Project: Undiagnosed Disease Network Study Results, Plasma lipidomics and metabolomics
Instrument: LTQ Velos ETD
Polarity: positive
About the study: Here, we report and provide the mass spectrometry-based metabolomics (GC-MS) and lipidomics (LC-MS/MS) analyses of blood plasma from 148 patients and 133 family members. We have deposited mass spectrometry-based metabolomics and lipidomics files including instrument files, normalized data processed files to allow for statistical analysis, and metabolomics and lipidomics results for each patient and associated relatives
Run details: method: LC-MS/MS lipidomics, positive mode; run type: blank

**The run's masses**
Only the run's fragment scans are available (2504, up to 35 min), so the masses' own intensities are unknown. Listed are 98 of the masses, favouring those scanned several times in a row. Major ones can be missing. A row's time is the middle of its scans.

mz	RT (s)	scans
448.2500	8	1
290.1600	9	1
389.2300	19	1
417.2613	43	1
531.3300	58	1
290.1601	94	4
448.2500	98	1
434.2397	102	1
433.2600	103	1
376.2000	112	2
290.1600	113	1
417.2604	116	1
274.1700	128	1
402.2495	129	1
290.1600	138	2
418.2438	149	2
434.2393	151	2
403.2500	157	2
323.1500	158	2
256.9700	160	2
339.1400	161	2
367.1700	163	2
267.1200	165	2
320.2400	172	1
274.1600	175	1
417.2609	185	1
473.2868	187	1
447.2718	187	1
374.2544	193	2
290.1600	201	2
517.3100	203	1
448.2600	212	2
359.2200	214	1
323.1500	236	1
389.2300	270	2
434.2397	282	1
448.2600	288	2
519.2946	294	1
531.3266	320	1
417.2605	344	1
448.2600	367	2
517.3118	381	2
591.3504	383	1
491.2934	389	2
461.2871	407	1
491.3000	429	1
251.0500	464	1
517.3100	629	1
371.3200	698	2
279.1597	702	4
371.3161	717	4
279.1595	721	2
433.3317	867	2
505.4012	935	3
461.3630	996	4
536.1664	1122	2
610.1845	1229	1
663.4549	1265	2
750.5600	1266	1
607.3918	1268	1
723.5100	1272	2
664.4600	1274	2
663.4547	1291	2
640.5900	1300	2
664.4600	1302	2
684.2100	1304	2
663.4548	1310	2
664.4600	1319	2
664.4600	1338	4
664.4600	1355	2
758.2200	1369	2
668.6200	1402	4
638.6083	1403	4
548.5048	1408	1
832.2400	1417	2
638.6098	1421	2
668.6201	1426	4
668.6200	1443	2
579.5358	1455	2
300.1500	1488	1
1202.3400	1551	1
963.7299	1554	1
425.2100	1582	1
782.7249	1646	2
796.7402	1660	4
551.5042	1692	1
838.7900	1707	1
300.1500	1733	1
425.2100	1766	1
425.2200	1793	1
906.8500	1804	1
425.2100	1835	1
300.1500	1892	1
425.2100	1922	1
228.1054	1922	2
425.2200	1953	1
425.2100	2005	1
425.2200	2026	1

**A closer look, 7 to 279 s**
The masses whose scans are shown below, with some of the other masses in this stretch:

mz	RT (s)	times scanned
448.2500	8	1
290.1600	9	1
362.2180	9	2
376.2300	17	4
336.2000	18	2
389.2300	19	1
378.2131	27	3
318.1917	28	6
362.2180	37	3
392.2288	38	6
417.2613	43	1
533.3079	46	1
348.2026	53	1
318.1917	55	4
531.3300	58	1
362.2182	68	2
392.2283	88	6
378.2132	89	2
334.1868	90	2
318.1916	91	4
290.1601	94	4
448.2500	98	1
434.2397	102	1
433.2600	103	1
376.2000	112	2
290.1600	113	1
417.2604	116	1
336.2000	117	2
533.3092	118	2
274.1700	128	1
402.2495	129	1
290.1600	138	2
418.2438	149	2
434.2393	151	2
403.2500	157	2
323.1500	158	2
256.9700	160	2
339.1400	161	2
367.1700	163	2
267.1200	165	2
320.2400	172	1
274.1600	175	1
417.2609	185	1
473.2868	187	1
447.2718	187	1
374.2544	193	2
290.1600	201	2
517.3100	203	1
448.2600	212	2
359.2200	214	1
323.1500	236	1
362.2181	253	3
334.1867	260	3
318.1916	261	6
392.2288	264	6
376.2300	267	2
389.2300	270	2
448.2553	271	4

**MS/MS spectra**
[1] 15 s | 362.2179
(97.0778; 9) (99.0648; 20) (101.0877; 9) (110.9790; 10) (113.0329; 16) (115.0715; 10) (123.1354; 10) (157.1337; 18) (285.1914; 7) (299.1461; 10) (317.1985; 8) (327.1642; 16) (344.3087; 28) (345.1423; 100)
Ion formula C17H32NO7+; adduct and structure open. This scan alone may not settle the call. Much of the strong signal is not assigned to this ion.

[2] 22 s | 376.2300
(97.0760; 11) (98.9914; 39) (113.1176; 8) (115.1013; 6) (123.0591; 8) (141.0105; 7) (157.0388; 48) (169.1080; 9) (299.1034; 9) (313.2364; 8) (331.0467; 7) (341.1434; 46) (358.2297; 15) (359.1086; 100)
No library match. Formula: undetermined. By mass alone: 169.1080 C7H13N4O+, 97.0760 C5H9N2+.

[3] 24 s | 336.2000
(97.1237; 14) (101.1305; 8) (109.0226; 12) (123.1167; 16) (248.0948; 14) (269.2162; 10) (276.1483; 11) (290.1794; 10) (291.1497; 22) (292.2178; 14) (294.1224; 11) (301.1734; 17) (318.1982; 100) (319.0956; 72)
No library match. Formula: undetermined. By mass alone: 123.1167 C9H15+.

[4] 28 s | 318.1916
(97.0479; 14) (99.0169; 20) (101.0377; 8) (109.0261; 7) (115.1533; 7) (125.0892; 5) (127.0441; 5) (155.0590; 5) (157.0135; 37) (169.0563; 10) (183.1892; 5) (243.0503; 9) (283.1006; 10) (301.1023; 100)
Ion formula C15H28NO6+; adduct and structure open. This scan alone may not settle the call. Much of the strong signal is not assigned to this ion.

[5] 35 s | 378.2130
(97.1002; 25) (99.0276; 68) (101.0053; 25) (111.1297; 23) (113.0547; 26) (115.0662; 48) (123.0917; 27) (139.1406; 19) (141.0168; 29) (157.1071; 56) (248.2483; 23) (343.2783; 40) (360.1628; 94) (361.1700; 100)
Ion formula probably C17H32NO8+. This scan alone may not settle the call. Much of the strong signal is not assigned to this ion.

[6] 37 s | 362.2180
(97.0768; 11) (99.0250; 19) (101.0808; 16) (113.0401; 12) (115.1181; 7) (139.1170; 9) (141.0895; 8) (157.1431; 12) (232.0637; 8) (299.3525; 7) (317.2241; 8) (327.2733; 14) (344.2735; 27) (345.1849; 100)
Ion formula C17H32NO7+; adduct and structure open. This scan alone may not settle the call. Much of the strong signal is not assigned to this ion.

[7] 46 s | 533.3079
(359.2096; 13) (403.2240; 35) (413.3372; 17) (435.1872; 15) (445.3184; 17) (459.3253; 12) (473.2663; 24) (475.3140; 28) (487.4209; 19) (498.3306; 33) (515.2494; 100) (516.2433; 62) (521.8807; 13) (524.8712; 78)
Ion formula probably C28H46NaO8+. This scan alone may not settle the call. Much of the strong signal is not assigned to this ion.

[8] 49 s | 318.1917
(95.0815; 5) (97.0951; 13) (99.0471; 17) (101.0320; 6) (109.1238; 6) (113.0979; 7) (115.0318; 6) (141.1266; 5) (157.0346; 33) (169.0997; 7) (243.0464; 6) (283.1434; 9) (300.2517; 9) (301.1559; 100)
Ion formula C15H28NO6+; adduct and structure open. This scan alone may not settle the call. Much of the strong signal is not assigned to this ion.

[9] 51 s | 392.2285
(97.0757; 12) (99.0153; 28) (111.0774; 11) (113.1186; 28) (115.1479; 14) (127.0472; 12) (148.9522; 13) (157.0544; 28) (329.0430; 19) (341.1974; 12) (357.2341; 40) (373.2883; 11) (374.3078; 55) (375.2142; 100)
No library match. Formula: undetermined. By mass alone: 115.1479 C8H19+, 97.0757 C5H9N2+.

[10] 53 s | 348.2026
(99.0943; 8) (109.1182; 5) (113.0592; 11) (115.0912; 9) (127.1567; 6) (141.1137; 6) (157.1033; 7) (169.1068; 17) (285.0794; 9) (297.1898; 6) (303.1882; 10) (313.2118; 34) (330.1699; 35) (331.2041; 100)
Ion formula probably C16H30NO7+. This scan alone may not settle the call. Much of the strong signal is not assigned to this ion.

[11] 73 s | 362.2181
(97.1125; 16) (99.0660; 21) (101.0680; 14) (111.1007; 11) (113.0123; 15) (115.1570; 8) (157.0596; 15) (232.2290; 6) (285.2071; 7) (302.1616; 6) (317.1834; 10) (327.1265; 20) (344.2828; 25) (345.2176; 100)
Ion formula C17H32NO7+; adduct and structure open. This scan alone may not settle the call.

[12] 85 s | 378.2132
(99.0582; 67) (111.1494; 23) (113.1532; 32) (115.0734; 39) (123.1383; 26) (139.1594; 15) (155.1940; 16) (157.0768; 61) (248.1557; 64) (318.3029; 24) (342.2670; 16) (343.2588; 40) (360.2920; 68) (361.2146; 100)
Ion formula probably C17H32NO8+. This scan alone may not settle the call. Much of the strong signal is not assigned to this ion.

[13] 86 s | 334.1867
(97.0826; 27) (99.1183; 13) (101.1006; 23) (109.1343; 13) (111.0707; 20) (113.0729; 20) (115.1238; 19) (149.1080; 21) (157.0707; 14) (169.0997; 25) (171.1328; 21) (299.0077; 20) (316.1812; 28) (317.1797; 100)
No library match. Formula: undetermined. By mass alone: 149.1080 C9H13N2+, 115.1238 C6H15N2+.

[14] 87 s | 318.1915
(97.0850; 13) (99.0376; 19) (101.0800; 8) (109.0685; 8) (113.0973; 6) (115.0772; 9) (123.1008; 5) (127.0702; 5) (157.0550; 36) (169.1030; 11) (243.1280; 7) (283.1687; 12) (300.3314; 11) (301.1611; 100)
Ion formula probably C15H28NO6+. This scan alone may not settle the call.

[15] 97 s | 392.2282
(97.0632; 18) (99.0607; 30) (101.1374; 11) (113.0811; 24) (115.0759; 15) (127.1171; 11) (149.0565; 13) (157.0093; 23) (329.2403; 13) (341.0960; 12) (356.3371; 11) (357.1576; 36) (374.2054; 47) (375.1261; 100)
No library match. Formula: undetermined. By mass alone: 115.0759 C6H11O2+.

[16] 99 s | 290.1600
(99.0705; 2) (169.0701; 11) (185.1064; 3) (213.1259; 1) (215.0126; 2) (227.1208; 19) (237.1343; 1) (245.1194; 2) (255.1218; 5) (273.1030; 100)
Ion formula C13H24NO6+; adduct and structure open. This scan alone may not settle the call. Much of the strong signal is not assigned to this ion.

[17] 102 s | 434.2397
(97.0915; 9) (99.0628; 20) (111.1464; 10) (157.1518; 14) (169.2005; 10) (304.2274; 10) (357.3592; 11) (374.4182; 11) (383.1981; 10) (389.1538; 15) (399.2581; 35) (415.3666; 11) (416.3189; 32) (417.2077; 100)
Ion formula probably C20H36NO9+. This scan alone may not settle the call. Much of the strong signal is not assigned to this ion.

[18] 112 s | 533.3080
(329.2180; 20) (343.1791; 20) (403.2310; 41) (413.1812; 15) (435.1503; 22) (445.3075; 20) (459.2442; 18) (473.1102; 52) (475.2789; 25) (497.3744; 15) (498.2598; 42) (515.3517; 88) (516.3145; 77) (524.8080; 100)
Ion formula probably C28H46NaO8+. This scan alone may not settle the call. Much of the strong signal is not assigned to this ion.

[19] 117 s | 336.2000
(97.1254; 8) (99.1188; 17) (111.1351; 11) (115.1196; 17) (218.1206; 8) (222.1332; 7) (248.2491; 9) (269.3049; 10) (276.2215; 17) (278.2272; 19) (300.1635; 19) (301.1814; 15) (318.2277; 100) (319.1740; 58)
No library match. Formula: undetermined. Neutral losses: NH3 to 319.1740.

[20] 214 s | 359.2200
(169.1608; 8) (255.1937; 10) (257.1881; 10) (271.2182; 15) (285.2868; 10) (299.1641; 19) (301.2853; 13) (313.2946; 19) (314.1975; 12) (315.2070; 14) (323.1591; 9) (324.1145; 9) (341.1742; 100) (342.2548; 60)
Ion formula probably C20H32NaO4+. Much of the strong signal is not assigned to this ion.

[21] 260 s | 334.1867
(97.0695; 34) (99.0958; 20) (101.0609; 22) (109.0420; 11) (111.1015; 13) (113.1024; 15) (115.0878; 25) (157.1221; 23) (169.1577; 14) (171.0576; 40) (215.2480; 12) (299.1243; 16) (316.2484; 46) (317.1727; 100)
Ion formula C15H28NO7+; adduct and structure open. This scan alone may not settle the call. Much of the strong signal is not assigned to this ion.

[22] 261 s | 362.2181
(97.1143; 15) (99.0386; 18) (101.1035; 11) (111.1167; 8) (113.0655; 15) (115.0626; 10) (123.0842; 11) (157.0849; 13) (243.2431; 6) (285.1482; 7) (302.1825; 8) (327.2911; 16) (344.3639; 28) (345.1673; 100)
Ion formula C17H32NO7+; adduct and structure open. This scan alone may not settle the call. Much of the strong signal is not assigned to this ion.

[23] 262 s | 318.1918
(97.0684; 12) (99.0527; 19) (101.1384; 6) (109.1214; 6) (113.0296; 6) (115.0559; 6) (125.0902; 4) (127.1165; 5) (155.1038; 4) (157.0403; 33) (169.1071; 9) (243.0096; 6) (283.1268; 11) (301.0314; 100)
Ion formula C15H28NO6+; adduct and structure open. This scan alone may not settle the call. Much of the strong signal is not assigned to this ion.

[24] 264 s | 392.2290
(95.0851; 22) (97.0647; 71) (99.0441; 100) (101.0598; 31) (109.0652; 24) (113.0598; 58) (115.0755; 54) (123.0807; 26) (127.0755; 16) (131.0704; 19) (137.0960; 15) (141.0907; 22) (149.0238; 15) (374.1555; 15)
Ion formula probably C18H34NO8+. (p = 0.64).
Peak formulas, by exact mass: 149.0238 C8H5O3+ | 141.0907 C8H13O2+ | 137.0960 C9H13O+ | 131.0704 C6H11O3+ | 127.0755 C7H11O2+ | 123.0807 C8H11O+ | 115.0755 C6H11O2+ | 113.0598 C6H9O2+ | 109.0652 C7H9O+ | 101.0598 C5H9O2+ | 99.0441 C5H7O2+ | 97.0647 C6H9O+ | 95.0851 C7H11+

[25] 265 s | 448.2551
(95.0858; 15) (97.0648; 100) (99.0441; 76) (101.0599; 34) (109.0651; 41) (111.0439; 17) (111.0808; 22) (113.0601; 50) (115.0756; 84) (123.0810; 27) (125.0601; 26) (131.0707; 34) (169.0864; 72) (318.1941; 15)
Ion formula probably C21H38NO9+. (p = 0.59).
Peak formulas, by exact mass: 169.0864 C9H13O3+ | 131.0707 C6H11O3+ | 125.0601 C7H9O2+ | 123.0810 C8H11O+ | 115.0756 C6H11O2+ | 113.0601 C6H9O2+ | 111.0808 C7H11O+ | 111.0439 C6H7O2+ | 109.0651 C7H9O+ | 101.0599 C5H9O2+ | 99.0441 C5H7O2+ | 97.0648 C6H9O+ | 95.0858 C7H11+

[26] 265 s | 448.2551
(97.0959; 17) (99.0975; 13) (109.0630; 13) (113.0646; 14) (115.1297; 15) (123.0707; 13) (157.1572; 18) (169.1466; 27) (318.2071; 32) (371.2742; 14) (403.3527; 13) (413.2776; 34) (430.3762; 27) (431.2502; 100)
Ion formula probably C21H38NO9+.

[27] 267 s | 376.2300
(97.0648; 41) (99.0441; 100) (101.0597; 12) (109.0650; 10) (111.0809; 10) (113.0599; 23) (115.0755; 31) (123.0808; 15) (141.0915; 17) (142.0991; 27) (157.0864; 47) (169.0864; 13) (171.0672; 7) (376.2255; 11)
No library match. Candidate ion formulas, none certain: C16H35NNaO7+ 0.78. The first would be C16H35NO7 as [M+Na]+. If C16H35NNaO7+: assigned ions: 169.0864 C9H13O3+, 157.0864 C8H13O3+, 141.0915 C8H13O2+, 123.0808 C8H11O+, 115.0755 C6H11O2+, 113.0599 C6H9O2+, 111.0809 C7H11O+, 109.0650 C7H9O+, 101.0597 C5H9O2+, 99.0441 C5H7O2+, 97.0648 C6H9O+.

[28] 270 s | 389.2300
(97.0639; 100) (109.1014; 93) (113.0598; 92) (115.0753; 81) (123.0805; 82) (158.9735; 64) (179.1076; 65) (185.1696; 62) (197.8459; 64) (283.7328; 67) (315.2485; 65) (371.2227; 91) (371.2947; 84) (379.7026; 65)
Ion formula probably C21H34NaO5+.

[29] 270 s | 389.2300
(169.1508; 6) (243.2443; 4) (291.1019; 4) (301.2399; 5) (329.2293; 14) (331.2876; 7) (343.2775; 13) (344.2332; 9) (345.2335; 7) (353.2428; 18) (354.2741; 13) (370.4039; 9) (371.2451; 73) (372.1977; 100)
Ion formula probably C21H34NaO5+. This scan alone may not settle the call.

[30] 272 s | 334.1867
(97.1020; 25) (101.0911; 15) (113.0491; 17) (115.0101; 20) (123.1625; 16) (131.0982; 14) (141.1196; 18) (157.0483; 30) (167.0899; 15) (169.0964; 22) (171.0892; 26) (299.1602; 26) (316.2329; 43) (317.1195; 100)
Ion formula C15H28NO7+; adduct and structure open. This scan alone may not settle the call. Much of the strong signal is not assigned to this ion.

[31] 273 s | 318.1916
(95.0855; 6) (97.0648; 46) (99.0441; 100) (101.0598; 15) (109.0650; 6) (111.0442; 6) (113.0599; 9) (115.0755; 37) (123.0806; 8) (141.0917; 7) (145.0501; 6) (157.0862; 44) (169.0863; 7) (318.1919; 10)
C15H28NO6+; most likely C15H24O6 as [M+NH4]+. No structure assigned. (p = 0.88).
Peak formulas, by exact mass: 318.1919 C15H28NO6+ (precursor) | 169.0863 C9H13O3+ | 157.0862 C8H13O3+ | 145.0501 C6H9O4+ | 141.0917 C8H13O2+ | 123.0806 C8H11O+ | 115.0755 C6H11O2+ | 113.0599 C6H9O2+ | 111.0442 C6H7O2+ | 109.0650 C7H9O+ | 101.0598 C5H9O2+ | 99.0441 C5H7O2+ | 97.0648 C6H9O+ | 95.0855 C7H11+
Candidates for C15H24O6 [M+NH4]+, with the chance of each: CC=COC1C(C2COC(C)(C)O2)OC2OC(C)(C)OC21 0.11 | something else 0.89

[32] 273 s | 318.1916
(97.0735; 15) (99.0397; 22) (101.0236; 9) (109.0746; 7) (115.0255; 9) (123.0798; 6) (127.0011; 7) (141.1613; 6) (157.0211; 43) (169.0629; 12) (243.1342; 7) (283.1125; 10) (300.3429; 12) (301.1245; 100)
Ion formula C15H28NO6+; adduct and structure open. This scan alone may not settle the call. Much of the strong signal is not assigned to this ion.

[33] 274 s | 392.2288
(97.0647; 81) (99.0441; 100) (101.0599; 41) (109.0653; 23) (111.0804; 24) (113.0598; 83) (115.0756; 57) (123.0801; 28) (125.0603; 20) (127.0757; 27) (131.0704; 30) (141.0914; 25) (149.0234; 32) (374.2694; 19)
Ion formula probably C18H34NO8+. (p = 0.64).
Peak formulas, by exact mass: 149.0234 C8H5O3+ | 141.0914 C8H13O2+ | 131.0704 C6H11O3+ | 127.0757 C7H11O2+ | 125.0603 C7H9O2+ | 123.0801 C8H11O+ | 115.0756 C6H11O2+ | 113.0598 C6H9O2+ | 111.0804 C7H11O+ | 109.0653 C7H9O+ | 101.0599 C5H9O2+ | 99.0441 C5H7O2+ | 97.0647 C6H9O+

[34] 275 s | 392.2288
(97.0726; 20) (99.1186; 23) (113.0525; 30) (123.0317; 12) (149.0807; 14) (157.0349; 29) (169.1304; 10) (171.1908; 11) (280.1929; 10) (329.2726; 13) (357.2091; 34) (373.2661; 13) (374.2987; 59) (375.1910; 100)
Ion formula probably C18H34NO8+. This scan alone may not settle the call.

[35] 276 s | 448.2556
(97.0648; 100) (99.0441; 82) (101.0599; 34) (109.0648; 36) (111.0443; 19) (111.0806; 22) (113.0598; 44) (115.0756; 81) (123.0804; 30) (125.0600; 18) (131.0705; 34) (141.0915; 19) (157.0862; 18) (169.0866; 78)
Ion formula probably C21H38NO9+. (p = 0.59).
Peak formulas, by exact mass: 169.0866 C9H13O3+ | 157.0862 C8H13O3+ | 141.0915 C8H13O2+ | 131.0705 C6H11O3+ | 125.0600 C7H9O2+ | 123.0804 C8H11O+ | 115.0756 C6H11O2+ | 113.0598 C6H9O2+ | 111.0806 C7H11O+ | 111.0443 C6H7O2+ | 109.0648 C7H9O+ | 101.0599 C5H9O2+ | 99.0441 C5H7O2+ | 97.0648 C6H9O+

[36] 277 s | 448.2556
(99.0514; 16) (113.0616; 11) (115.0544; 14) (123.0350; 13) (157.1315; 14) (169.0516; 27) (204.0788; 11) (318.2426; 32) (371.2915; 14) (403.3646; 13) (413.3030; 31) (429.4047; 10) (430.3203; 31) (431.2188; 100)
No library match. Formula: undetermined. By mass alone: 115.0544 C9H7+.

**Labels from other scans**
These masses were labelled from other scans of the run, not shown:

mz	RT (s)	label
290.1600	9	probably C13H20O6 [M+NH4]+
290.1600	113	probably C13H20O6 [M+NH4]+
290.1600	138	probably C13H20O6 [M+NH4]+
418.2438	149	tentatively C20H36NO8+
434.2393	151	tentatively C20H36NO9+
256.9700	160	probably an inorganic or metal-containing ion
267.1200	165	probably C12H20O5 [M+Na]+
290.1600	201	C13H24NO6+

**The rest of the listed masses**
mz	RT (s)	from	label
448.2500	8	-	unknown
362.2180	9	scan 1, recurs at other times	probably C17H32NO7+ (the spectrum may be mixed) (perhaps background, or a peak's tail)
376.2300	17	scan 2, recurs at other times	unknown (perhaps background, or a peak's tail)
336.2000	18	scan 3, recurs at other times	unknown (perhaps background, or a peak's tail)
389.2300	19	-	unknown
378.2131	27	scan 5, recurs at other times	tentatively C17H32NO8+ (the spectrum may be mixed) (perhaps background, or a peak's tail)
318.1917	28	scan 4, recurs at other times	probably C15H28NO6+ (the spectrum may be mixed) (perhaps background, or a peak's tail)
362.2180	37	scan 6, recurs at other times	probably C17H32NO7+ (the spectrum may be mixed) (perhaps background, or a peak's tail)
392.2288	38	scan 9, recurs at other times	unknown (perhaps background, or a peak's tail)
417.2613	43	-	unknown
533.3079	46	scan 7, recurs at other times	tentatively C28H46NaO8+ (the spectrum may be mixed) (perhaps background, or a peak's tail)
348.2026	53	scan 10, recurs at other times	tentatively C16H30NO7+ (the spectrum may be mixed) (perhaps background, or a peak's tail)
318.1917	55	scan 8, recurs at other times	probably C15H28NO6+ (the spectrum may be mixed) (perhaps background, or a peak's tail)
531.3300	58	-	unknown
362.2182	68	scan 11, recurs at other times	probably C17H32NO7+ (perhaps background, or a peak's tail)
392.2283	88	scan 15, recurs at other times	unknown (perhaps background, or a peak's tail)
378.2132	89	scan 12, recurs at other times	tentatively C17H32NO8+ (the spectrum may be mixed) (perhaps background, or a peak's tail)
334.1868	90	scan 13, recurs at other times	unknown (perhaps background, or a peak's tail)
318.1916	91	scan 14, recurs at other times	tentatively C15H28NO6+ (perhaps background, or a peak's tail)
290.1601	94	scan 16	probably C13H24NO6+ (the spectrum may be mixed)
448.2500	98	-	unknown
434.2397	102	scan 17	tentatively C20H36NO9+ (the spectrum may be mixed)
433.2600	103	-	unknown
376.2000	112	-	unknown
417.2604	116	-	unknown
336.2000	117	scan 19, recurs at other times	unknown (perhaps background, or a peak's tail)
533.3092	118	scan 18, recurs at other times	tentatively C28H46NaO8+ (the spectrum may be mixed) (perhaps background, or a peak's tail)
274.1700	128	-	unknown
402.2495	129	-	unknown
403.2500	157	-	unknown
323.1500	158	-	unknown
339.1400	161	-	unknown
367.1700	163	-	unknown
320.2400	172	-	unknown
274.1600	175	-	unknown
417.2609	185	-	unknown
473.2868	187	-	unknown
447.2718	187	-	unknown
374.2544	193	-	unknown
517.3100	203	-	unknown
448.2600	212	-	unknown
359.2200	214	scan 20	tentatively C20H32NaO4+ (the spectrum may be mixed)
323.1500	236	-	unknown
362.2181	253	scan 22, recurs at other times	probably C17H32NO7+ (the spectrum may be mixed) (perhaps background, or a peak's tail)
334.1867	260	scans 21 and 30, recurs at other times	probably C15H28NO7+ (the spectrum may be mixed) (perhaps background, or a peak's tail)
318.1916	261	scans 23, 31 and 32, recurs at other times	probably C15H24O6 [M+NH4]+ (perhaps background, or a peak's tail)
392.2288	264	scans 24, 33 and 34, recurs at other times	tentatively C18H34NO8+ (perhaps background, or a peak's tail)
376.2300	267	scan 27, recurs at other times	unknown (perhaps background, or a peak's tail)
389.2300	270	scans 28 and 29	tentatively C21H34NaO5+
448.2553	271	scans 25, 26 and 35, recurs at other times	tentatively C21H38NO9+ (perhaps background, or a peak's tail)